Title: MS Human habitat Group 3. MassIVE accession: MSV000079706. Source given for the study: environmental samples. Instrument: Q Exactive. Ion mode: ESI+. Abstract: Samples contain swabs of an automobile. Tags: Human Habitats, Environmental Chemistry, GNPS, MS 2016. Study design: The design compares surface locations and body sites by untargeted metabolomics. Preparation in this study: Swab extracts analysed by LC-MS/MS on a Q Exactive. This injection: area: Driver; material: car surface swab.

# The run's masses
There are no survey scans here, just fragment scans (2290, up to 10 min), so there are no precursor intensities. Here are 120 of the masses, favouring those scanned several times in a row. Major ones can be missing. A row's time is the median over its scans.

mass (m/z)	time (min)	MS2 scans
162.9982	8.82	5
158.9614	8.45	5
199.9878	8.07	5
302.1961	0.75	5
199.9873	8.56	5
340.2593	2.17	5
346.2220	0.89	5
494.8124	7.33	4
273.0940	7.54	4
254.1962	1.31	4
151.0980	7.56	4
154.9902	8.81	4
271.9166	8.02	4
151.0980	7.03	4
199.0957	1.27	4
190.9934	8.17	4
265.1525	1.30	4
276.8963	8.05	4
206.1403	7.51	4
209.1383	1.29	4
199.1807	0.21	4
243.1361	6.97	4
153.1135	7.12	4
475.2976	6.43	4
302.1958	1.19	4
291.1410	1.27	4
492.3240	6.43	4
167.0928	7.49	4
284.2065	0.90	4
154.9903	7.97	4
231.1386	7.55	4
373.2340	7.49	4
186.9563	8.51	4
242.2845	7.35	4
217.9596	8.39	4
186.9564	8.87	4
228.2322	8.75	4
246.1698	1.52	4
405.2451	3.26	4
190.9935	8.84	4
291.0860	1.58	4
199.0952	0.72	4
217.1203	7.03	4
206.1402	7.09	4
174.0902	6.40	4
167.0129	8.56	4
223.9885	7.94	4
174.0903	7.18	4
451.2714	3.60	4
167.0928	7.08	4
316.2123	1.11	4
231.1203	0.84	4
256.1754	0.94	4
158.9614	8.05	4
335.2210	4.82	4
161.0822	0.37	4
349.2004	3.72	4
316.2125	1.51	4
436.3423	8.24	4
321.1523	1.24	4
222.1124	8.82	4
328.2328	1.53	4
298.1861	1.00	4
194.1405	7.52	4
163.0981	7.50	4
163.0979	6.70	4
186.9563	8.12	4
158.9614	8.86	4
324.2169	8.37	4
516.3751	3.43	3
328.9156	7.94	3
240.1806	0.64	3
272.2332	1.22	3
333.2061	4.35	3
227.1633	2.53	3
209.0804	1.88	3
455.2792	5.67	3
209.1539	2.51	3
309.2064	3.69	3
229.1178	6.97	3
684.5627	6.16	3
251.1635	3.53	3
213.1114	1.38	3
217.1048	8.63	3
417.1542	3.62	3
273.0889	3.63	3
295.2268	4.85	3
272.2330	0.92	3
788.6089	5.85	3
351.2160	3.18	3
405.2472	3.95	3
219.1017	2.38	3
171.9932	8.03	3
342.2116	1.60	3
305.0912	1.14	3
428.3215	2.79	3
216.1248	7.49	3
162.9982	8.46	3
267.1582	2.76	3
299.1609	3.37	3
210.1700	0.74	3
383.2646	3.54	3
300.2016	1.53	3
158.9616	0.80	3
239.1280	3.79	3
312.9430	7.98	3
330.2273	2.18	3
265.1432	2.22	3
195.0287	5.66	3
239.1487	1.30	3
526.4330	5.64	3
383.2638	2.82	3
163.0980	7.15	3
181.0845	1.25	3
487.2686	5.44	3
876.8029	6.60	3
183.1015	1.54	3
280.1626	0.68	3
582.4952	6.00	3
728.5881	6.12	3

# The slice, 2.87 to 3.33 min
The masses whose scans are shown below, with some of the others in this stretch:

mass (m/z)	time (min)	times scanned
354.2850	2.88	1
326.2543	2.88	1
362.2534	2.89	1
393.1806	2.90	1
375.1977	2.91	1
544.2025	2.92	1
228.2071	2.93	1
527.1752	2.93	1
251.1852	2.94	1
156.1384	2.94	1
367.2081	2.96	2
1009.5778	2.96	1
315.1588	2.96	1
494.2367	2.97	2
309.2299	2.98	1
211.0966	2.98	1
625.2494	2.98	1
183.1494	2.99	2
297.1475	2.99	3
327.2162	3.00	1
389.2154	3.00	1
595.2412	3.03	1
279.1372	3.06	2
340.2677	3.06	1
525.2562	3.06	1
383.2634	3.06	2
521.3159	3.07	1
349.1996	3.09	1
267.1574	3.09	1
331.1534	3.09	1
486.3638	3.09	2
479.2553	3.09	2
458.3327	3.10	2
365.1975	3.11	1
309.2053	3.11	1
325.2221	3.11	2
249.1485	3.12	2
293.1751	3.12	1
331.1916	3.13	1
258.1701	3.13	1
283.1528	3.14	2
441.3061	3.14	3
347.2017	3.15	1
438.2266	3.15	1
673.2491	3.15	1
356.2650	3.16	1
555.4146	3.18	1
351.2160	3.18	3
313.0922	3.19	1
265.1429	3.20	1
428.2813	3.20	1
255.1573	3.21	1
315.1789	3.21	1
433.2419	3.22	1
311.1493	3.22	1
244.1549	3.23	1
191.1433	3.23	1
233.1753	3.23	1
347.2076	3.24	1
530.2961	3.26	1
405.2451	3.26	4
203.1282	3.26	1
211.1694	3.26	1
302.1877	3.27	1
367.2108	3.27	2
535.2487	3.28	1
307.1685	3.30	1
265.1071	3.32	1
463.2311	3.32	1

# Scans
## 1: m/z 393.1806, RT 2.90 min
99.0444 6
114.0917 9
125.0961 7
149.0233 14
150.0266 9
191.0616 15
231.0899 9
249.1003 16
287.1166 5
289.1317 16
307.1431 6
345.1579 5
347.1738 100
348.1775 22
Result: Small ions: 125.0961 C8H13O+, 114.0917 C6H12NO+, 99.0444 C5H7O2+. No formula scored well. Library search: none.

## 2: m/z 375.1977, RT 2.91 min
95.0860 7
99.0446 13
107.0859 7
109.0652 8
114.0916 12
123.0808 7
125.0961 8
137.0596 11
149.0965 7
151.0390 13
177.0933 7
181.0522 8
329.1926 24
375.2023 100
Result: Precursor loses CH2O2 to 329.1926. Small ions: 149.0965 C10H13O+, 125.0961 C8H13O+, 123.0808 C8H11O+, 114.0916 C6H12NO+, 109.0652 C7H9O+, 107.0859 C8H11+, 99.0446 C5H7O2+, 95.0860 C7H11+. No formula scored well. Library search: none.

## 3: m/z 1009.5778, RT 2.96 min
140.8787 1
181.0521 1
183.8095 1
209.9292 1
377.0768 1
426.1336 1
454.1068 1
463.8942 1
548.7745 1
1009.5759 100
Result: Best ion formula, uncertain: C44H90NaO23+. Another ion of the same compound would help confirm this.

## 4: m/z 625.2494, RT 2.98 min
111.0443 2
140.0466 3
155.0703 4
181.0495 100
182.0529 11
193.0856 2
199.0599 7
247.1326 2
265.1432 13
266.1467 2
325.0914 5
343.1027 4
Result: Tentatively COc1cc(C(=O)OCC2OC(OC3CC4(C)COC(C)(C3)C4(O)C=CC(C)=CC(=O)O)C(O)C(O)C2O)cc(OC)c1O or a related isomer (C30H40O14, [M+H]+). Class: Tannins.
Peak assignments: m/z 181.0495 C9H9O4+; m/z 199.0599 C9H11O5+; m/z 265.1432 C15H21O4+; m/z 325.0914 C15H17O8+; m/z 343.1027 C15H19O9+

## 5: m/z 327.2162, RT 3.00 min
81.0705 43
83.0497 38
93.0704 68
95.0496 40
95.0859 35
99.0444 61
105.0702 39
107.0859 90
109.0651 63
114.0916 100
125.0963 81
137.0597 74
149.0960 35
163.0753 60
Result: Ion C18H31O5+, likely [M+H]+ of C18H30O5; structure open.
Peak assignments: m/z 81.0705 C6H9+; m/z 83.0497 C5H7O+; m/z 93.0704 C7H9+; m/z 95.0496 C6H7O+; m/z 95.0859 C7H11+; m/z 99.0444 C5H7O2+; m/z 105.0702 C8H9+; m/z 107.0859 C8H11+; m/z 109.0651 C7H9O+; m/z 125.0963 C8H13O+; m/z 137.0597 C8H9O2+ (C10H22O3 lost); m/z 149.0960 C10H13O+ (C8H18O4 lost); m/z 163.0753 C10H11O2+

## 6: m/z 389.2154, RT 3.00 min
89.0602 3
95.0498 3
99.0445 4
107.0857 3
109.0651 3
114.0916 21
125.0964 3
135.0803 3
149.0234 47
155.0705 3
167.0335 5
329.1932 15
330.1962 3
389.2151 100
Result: Small ions: 155.0705 C8H11O3+, 125.0964 C8H13O+, 114.0916 C6H12NO+, 109.0651 C7H9O+, 107.0857 C8H11+, 99.0445 C5H7O2+, 95.0498 C6H7O+, 89.0602 C4H9O2+. No formula scored well. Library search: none.

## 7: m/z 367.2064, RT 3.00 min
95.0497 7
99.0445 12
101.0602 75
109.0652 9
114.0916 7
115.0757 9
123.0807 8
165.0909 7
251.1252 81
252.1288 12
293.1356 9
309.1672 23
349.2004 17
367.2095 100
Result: Best ion formula, uncertain: C18H32NaO6+.
Peak assignments: m/z 95.0497 C6H7O+; m/z 99.0445 C5H7O2+; m/z 101.0602 C5H9O2+; m/z 109.0652 C7H9O+; m/z 115.0757 C6H11O2+; m/z 123.0807 C8H11O+; m/z 165.0909 C10H13O2+; m/z 251.1252 C12H20NaO4+ (C6H12O2 lost); m/z 293.1356 C14H22NaO5+ (C4H10O lost); m/z 309.1672 C15H26NaO5+ (C3H6O lost); m/z 349.2004 C18H30NaO5+ (H2O lost); m/z 367.2095 C18H32NaO6+ precursor

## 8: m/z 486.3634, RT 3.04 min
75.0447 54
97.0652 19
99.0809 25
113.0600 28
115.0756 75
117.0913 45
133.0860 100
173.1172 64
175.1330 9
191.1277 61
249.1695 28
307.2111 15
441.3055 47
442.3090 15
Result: Best ion formula, uncertain: C23H52NO9+.
Peak assignments: m/z 75.0447 C3H7O2+; m/z 97.0652 C6H9O+; m/z 99.0809 C6H11O+; m/z 113.0600 C6H9O2+; m/z 115.0756 C6H11O2+; m/z 117.0913 C6H13O2+; m/z 173.1172 C9H17O3+; m/z 175.1330 C9H19O3+; m/z 191.1277 C9H19O4+; m/z 249.1695 C12H25O5+; m/z 441.3055 C21H45O9+ (C2H7N lost)

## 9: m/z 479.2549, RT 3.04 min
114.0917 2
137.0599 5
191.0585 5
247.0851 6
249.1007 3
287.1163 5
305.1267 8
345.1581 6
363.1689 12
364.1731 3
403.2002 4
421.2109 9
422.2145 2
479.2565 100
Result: Small ions: 114.0917 C6H12NO+. No formula scored well. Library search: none.

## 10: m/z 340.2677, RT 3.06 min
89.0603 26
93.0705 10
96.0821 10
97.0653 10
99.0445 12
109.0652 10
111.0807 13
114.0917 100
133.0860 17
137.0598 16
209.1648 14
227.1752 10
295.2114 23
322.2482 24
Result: Best ion formula, uncertain: C16H38NO6+. This scan alone may not settle the call.
Peak assignments: m/z 89.0603 C4H9O2+; m/z 93.0705 C7H9+; m/z 97.0653 C6H9O+; m/z 99.0445 C5H7O2+; m/z 109.0652 C7H9O+; m/z 111.0807 C7H11O+; m/z 137.0598 C8H9O2+; m/z 295.2114 C14H31O6+ (C2H7N lost)

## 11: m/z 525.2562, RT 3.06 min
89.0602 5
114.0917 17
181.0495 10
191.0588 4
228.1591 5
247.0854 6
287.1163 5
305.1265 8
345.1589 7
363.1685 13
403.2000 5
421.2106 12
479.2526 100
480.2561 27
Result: Precursor loses CH2O2 to 479.2526. Small ions: 114.0917 C6H12NO+. No formula scored well. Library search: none.

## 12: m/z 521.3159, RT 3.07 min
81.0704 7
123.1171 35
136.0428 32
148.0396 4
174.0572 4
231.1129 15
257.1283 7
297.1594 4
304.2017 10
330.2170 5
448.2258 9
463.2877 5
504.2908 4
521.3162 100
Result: Precursor loses NH3 to 504.2908. Candidate ion formulas, none certain: C27H45N4O4S+, score 0.55. Top candidate: [M+H]+ of C27H44N4O4S. Under C27H45N4O4S+: fragments: 504.2908 C27H42N3O4S+, 448.2258 C23H34N3O4S+, 330.2170 C19H28N3O2+, 304.2017 C17H26N3O2+, 231.1129 C13H15N2O2+, 148.0396 C8H6NO2+, 136.0428 C4H10NO2S+, 123.1171 C9H15+, 81.0704 C6H9+. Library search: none.

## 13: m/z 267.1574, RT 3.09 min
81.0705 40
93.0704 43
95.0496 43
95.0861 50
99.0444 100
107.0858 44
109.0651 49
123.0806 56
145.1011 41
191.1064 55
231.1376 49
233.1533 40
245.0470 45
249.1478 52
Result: Precursor loses H2O to 249.1478, 2 H2O to 231.1376. Small ions: 145.1011 C11H13+, 123.0806 C8H11O+, 109.0651 C7H9O+, 107.0858 C8H11+, 99.0444 C5H7O2+, 95.0861 C7H11+, 81.0705 C6H9+. No formula scored well. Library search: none.

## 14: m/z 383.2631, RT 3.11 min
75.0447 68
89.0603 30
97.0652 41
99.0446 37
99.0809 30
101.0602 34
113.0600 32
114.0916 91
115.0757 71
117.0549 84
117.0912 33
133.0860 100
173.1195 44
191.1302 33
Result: Small ions: 117.0912 C6H13O2+, 117.0549 C5H9O3+, 115.0757 C6H11O2+, 114.0916 C6H12NO+, 113.0600 C6H9O2+, 101.0602 C5H9O2+, 99.0809 C6H11O+, 99.0446 C5H7O2+, 97.0652 C6H9O+, 89.0603 C4H9O2+, 75.0447 C3H7O2+. Possible markers: 89.0603 (polyethylene glycol unit). No formula scored well. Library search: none.

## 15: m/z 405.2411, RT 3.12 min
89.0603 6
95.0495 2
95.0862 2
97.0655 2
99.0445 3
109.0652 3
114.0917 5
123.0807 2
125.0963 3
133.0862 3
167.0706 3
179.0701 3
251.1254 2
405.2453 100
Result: Small ions: 125.0963 C8H13O+, 123.0807 C8H11O+, 114.0917 C6H12NO+, 109.0652 C7H9O+, 99.0445 C5H7O2+, 97.0655 C6H9O+, 95.0862 C7H11+, 95.0495 C6H7O+, 89.0603 C4H9O2+. Possible markers: 89.0603 (polyethylene glycol unit). No formula scored well. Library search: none.

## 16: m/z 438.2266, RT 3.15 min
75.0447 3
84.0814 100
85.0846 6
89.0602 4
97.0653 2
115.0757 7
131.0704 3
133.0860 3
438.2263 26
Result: Candidate ion formulas, none certain: C26H32NO5+, score 0.74. Top candidate: [M+H]+ of C26H31NO5. Under C26H32NO5+: fragments: 115.0757 C6H11O2+, 84.0814 C5H10N+. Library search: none.

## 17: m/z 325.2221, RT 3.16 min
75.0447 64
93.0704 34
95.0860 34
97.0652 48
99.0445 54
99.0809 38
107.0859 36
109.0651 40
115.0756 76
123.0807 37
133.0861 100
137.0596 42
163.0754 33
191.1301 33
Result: Small ions: 123.0807 C8H11O+, 115.0756 C6H11O2+, 109.0651 C7H9O+, 107.0859 C8H11+, 99.0809 C6H11O+, 99.0445 C5H7O2+, 97.0652 C6H9O+, 95.0860 C7H11+, 93.0704 C7H9+, 75.0447 C3H7O2+. Candidate ion formulas, none certain: C15H33O7+, score 0.47. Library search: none.

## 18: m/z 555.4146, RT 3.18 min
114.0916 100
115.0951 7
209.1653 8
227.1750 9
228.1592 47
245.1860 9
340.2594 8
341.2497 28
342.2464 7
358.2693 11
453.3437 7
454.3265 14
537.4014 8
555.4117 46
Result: Ion C29H55N4O6+, likely [M+H]+ of C29H54N4O6; structure open.
Chance of each structure for C29H54N4O6 [M+H]+: CCCCC(=O)NCCCCCC(=O)NCCCCCC(=O)NCCCCCC(=O)NCCCCCC(=O)O (in silico), p=16%; something else, p=84%
Peak assignments: m/z 114.0916 C6H12NO+; m/z 209.1653 C12H21N2O+; m/z 227.1750 C12H23N2O2+; m/z 228.1592 C12H22NO3+; m/z 245.1860 C12H25N2O3+; m/z 340.2594 C18H34N3O3+; m/z 358.2693 C18H36N3O4+ (C11H19NO2 lost); m/z 453.3437 C24H45N4O4+ (C5H10O2 lost); m/z 454.3265 C24H44N3O5+ (C5H11NO lost); m/z 537.4014 C29H53N4O5+ (H2O lost); m/z 555.4117 C29H55N4O6+ precursor

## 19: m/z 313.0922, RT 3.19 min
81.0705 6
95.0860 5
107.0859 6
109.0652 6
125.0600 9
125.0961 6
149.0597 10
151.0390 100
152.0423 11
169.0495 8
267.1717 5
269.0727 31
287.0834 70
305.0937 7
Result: Ion formula C14H17O8+; adduct and structure open. Much of the strong signal is not assigned to this ion.

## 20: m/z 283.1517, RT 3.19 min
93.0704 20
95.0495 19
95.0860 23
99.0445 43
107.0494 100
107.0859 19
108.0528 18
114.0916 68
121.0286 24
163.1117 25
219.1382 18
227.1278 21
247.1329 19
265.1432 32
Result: Best ion formula, uncertain: C13H24NaO5+. The call may need more than this one scan.
Peak assignments: m/z 93.0704 C7H9+; m/z 95.0495 C6H7O+; m/z 95.0860 C7H11+ (C6H13NaO5 lost); m/z 99.0445 C5H7O2+ (C8H17NaO3 lost); m/z 107.0494 C7H7O+; m/z 107.0859 C8H11+; m/z 121.0286 C7H5O2+; m/z 163.1117 C11H15O+; m/z 227.1278 C12H19O4+

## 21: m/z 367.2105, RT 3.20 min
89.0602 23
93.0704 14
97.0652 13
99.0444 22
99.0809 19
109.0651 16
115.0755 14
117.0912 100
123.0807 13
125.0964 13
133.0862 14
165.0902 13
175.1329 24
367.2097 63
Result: Ion C20H31O6+, likely [M+H]+ of C20H30O6; structure open. This scan alone may not settle the call.
Peak assignments: m/z 89.0602 C4H9O2+; m/z 93.0704 C7H9+; m/z 97.0652 C6H9O+; m/z 99.0444 C5H7O2+; m/z 99.0809 C6H11O+; m/z 109.0651 C7H9O+; m/z 115.0755 C6H11O2+; m/z 117.0912 C6H13O2+; m/z 123.0807 C8H11O+; m/z 125.0964 C8H13O+; m/z 165.0902 C10H13O2+; m/z 175.1329 C9H19O3+ (C11H12O3 lost); m/z 367.2097 C20H31O6+ precursor

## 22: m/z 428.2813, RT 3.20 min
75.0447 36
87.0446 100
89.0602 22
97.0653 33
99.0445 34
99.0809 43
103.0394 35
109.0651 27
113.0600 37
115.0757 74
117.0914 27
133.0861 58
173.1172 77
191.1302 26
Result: Small ions: 117.0914 C6H13O2+, 115.0757 C6H11O2+, 113.0600 C6H9O2+, 109.0651 C7H9O+, 103.0394 C4H7O3+, 99.0809 C6H11O+, 99.0445 C5H7O2+, 97.0653 C6H9O+, 89.0602 C4H9O2+, 87.0446 C4H7O2+, 75.0447 C3H7O2+. Possible markers: 89.0602 (polyethylene glycol unit). No formula scored well. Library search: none.

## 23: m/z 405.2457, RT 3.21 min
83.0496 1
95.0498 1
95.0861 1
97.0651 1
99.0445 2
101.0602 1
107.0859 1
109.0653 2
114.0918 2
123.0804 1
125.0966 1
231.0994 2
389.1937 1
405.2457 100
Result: Best ion formula, uncertain: C18H38NaO8+. Another ion of the same compound would help confirm this.

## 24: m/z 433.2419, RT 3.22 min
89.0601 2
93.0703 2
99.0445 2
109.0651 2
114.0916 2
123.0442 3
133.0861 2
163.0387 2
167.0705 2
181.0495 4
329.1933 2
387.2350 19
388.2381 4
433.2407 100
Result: Small ions: 123.0442 C7H7O2+, 114.0916 C6H12NO+, 109.0651 C7H9O+, 99.0445 C5H7O2+, 93.0703 C7H9+, 89.0601 C4H9O2+. No formula scored well. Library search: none.

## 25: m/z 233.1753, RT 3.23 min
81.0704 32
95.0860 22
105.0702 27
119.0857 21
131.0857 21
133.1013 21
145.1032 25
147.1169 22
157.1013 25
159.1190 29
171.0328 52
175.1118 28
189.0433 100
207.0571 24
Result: No formula scored well. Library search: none.

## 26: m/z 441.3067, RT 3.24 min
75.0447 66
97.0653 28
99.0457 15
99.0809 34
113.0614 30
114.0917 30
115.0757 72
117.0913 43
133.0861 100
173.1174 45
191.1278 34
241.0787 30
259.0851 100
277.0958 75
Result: Ion C21H45O9+, likely [M+H]+ of C21H44O9; structure open. This scan alone may not settle the call.
Peak assignments: m/z 75.0447 C3H7O2+; m/z 97.0653 C6H9O+; m/z 99.0809 C6H11O+; m/z 115.0757 C6H11O2+; m/z 117.0913 C6H13O2+; m/z 173.1174 C9H17O3+; m/z 191.1278 C9H19O4+

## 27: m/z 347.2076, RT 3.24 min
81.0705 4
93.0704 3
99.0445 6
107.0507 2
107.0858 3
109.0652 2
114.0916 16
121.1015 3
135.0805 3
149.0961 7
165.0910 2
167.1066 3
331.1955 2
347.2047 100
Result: Small ions: 149.0961 C10H13O+, 135.0805 C9H11O+, 121.1015 C9H13+, 114.0916 C6H12NO+, 109.0652 C7H9O+, 107.0858 C8H11+, 99.0445 C5H7O2+, 93.0704 C7H9+, 81.0705 C6H9+. Candidate ion formulas, none certain: C18H27N4O3+, score 0.26. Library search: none.

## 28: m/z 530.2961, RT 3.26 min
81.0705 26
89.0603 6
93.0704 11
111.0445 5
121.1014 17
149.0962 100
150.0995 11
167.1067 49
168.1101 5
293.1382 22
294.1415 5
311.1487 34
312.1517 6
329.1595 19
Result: C26H40O10, [M+NH4]+: Cuniloside or an isomer (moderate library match). C1C=C(C(=O)OCC2OC(OC(=O)C3=CCC(C(C)(C)O)CC3)C(O)C(O)C2O)CCC1C(C)(C)O.
Peak assignments: m/z 81.0705 C6H9+; m/z 93.0704 C7H9+; m/z 111.0445 C6H7O2+; m/z 121.1014 C9H13+; m/z 149.0962 C10H13O+; m/z 167.1067 C10H15O2+; m/z 293.1382 C16H21O5+; m/z 311.1487 C16H23O6+; m/z 329.1595 C16H25O7+

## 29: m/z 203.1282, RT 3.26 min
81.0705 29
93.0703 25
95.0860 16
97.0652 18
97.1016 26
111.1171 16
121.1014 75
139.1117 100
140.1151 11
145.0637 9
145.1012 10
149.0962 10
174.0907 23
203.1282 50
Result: Ion C10H19O4+, likely [M+H]+ of C10H18O4; structure open.
Chance of each structure for C10H18O4 [M+H]+: Sebacic acid, O=C(O)CCCCCCCCC(=O)O, p=39%; something else, p=61%
Peak assignments: m/z 81.0705 C6H9+ (C4H10O4 lost); m/z 93.0703 C7H9+; m/z 95.0860 C7H11+ (C3H8O4 lost); m/z 97.0652 C6H9O+ (C4H10O3 lost); m/z 97.1016 C7H13+ (C3H6O4 lost); m/z 111.1171 C8H15+ (C2H4O4 lost); m/z 121.1014 C9H13+; m/z 139.1117 C9H15O+ (CH2O2 + H2O lost); m/z 149.0962 C10H13O+ (3 H2O lost); m/z 203.1282 C10H19O4+ precursor

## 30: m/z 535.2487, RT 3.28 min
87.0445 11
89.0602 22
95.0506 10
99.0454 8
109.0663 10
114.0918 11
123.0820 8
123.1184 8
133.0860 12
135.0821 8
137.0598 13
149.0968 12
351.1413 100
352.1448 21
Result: Small ions: 149.0968 C10H13O+, 114.0918 C6H12NO+, 89.0602 C4H9O2+, 87.0445 C4H7O2+. Possible markers: 89.0602 (polyethylene glycol unit). No formula scored well. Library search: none.

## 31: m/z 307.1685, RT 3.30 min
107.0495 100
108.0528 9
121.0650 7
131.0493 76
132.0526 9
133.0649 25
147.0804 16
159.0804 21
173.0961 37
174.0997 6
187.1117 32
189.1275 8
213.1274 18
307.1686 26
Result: Ion formula C21H23O2+; adduct and structure open.
Peak assignments: m/z 107.0495 C7H7O+; m/z 121.0650 C8H9O+ (C13H14O lost); m/z 131.0493 C9H7O+ (C12H16O lost); m/z 133.0649 C9H9O+ (C12H14O lost); m/z 147.0804 C10H11O+ (C11H12O lost); m/z 159.0804 C11H11O+ (C10H12O lost); m/z 173.0961 C12H13O+ (C9H10O lost); m/z 187.1117 C13H15O+ (C8H8O lost); m/z 189.1275 C13H17O+ (C8H6O lost); m/z 213.1274 C15H17O+ (C6H6O lost); m/z 307.1686 C21H23O2+ precursor

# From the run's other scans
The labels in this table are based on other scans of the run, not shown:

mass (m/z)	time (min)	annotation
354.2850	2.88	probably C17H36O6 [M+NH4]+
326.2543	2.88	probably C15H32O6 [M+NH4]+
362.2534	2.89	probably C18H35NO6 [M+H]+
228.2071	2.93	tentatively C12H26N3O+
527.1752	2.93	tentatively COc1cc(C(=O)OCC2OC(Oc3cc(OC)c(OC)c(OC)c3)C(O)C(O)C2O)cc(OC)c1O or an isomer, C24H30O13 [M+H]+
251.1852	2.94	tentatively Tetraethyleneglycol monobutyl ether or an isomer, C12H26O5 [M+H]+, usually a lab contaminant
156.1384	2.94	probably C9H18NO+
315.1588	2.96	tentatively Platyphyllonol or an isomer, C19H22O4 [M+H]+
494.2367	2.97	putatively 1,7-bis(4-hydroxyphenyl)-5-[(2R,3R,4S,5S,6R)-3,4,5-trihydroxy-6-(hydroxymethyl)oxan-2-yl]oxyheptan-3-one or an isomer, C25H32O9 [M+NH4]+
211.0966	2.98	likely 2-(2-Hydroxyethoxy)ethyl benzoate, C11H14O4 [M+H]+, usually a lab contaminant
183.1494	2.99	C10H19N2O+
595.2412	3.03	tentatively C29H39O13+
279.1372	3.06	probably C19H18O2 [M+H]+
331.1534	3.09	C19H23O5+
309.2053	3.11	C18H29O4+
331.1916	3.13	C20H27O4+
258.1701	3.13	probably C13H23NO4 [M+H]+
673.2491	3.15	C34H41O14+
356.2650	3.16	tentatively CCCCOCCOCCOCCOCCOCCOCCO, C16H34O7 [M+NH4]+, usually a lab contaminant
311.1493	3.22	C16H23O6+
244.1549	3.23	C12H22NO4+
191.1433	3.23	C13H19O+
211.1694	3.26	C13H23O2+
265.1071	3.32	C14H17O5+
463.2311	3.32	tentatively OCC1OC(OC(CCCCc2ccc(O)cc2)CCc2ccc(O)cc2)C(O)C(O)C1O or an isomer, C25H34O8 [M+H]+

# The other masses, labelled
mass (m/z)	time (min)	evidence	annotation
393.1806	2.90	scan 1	no label
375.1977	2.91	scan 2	no label
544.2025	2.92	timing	probably [M+NH4]+ of the molecule that gives 527.1752 (C24H30O13)
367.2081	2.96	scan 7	tentatively C18H32NaO6+
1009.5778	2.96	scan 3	tentatively C44H90NaO23+
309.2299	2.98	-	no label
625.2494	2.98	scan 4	tentatively COc1cc(C(=O)OCC2OC(OC3CC4(C)COC(C)(C3)C4(O)C=CC(C)=CC(=O)O)C(O)C(O)C2O)cc(OC)c1O or an isomer, C30H40O14 [M+H]+
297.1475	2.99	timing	probably [M+H-H2O]+ of the molecule that gives 315.1588 (tentatively Platyphyllonol or an isomer)
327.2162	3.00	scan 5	probably C18H30O5 [M+H]+
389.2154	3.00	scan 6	no label
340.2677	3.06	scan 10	tentatively C16H38NO6+
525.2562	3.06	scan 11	no label
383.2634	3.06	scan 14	no label
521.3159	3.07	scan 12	no label
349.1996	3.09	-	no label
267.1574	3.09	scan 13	no label
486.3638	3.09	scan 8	tentatively C23H52NO9+
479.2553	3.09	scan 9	no label
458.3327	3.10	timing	probably [M+NH4]+ of the molecule that gives 441.3061 (C21H44O9)
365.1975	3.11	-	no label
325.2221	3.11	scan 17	no label
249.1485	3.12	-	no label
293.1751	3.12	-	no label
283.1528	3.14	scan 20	tentatively C13H24NaO5+
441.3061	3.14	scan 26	probably C21H44O9 [M+H]+
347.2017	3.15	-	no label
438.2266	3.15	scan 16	no label
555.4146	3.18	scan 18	probably C29H54N4O6 [M+H]+
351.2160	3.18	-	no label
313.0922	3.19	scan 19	probably C14H17O8+ (the spectrum may be mixed)
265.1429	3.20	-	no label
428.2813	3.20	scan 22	no label
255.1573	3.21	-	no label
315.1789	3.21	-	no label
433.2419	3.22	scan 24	no label
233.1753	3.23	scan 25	no label
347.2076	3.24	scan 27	no label
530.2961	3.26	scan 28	tentatively Cuniloside or an isomer, C26H40O10 [M+NH4]+
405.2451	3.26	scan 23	tentatively C18H38NaO8+
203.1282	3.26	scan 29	probably C10H18O4 [M+H]+
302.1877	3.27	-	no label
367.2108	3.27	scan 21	probably C20H30O6 [M+H]+
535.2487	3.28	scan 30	no label
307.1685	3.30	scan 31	C21H23O2+

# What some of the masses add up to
- At 2.93 min, 2 masses probably come from one molecule, tentatively COc1cc(C(=O)OCC2OC(Oc3cc(OC)c(OC)c(OC)c3)C(O)C(O)C2O)cc(OC)c1O or an isomer (C24H30O13): 527.1752 [M+H]+ and 544.2025 [M+NH4]+.
- At 2.96 min, 2 masses probably come from one molecule, tentatively Platyphyllonol or an isomer (C19H22O4): 315.1588 [M+H]+ and 297.1475 [M+H-H2O]+.
- At 3.14 min, 2 masses probably come from one molecule, C21H44O9: 441.3061 [M+H]+ and 458.3327 [M+NH4]+.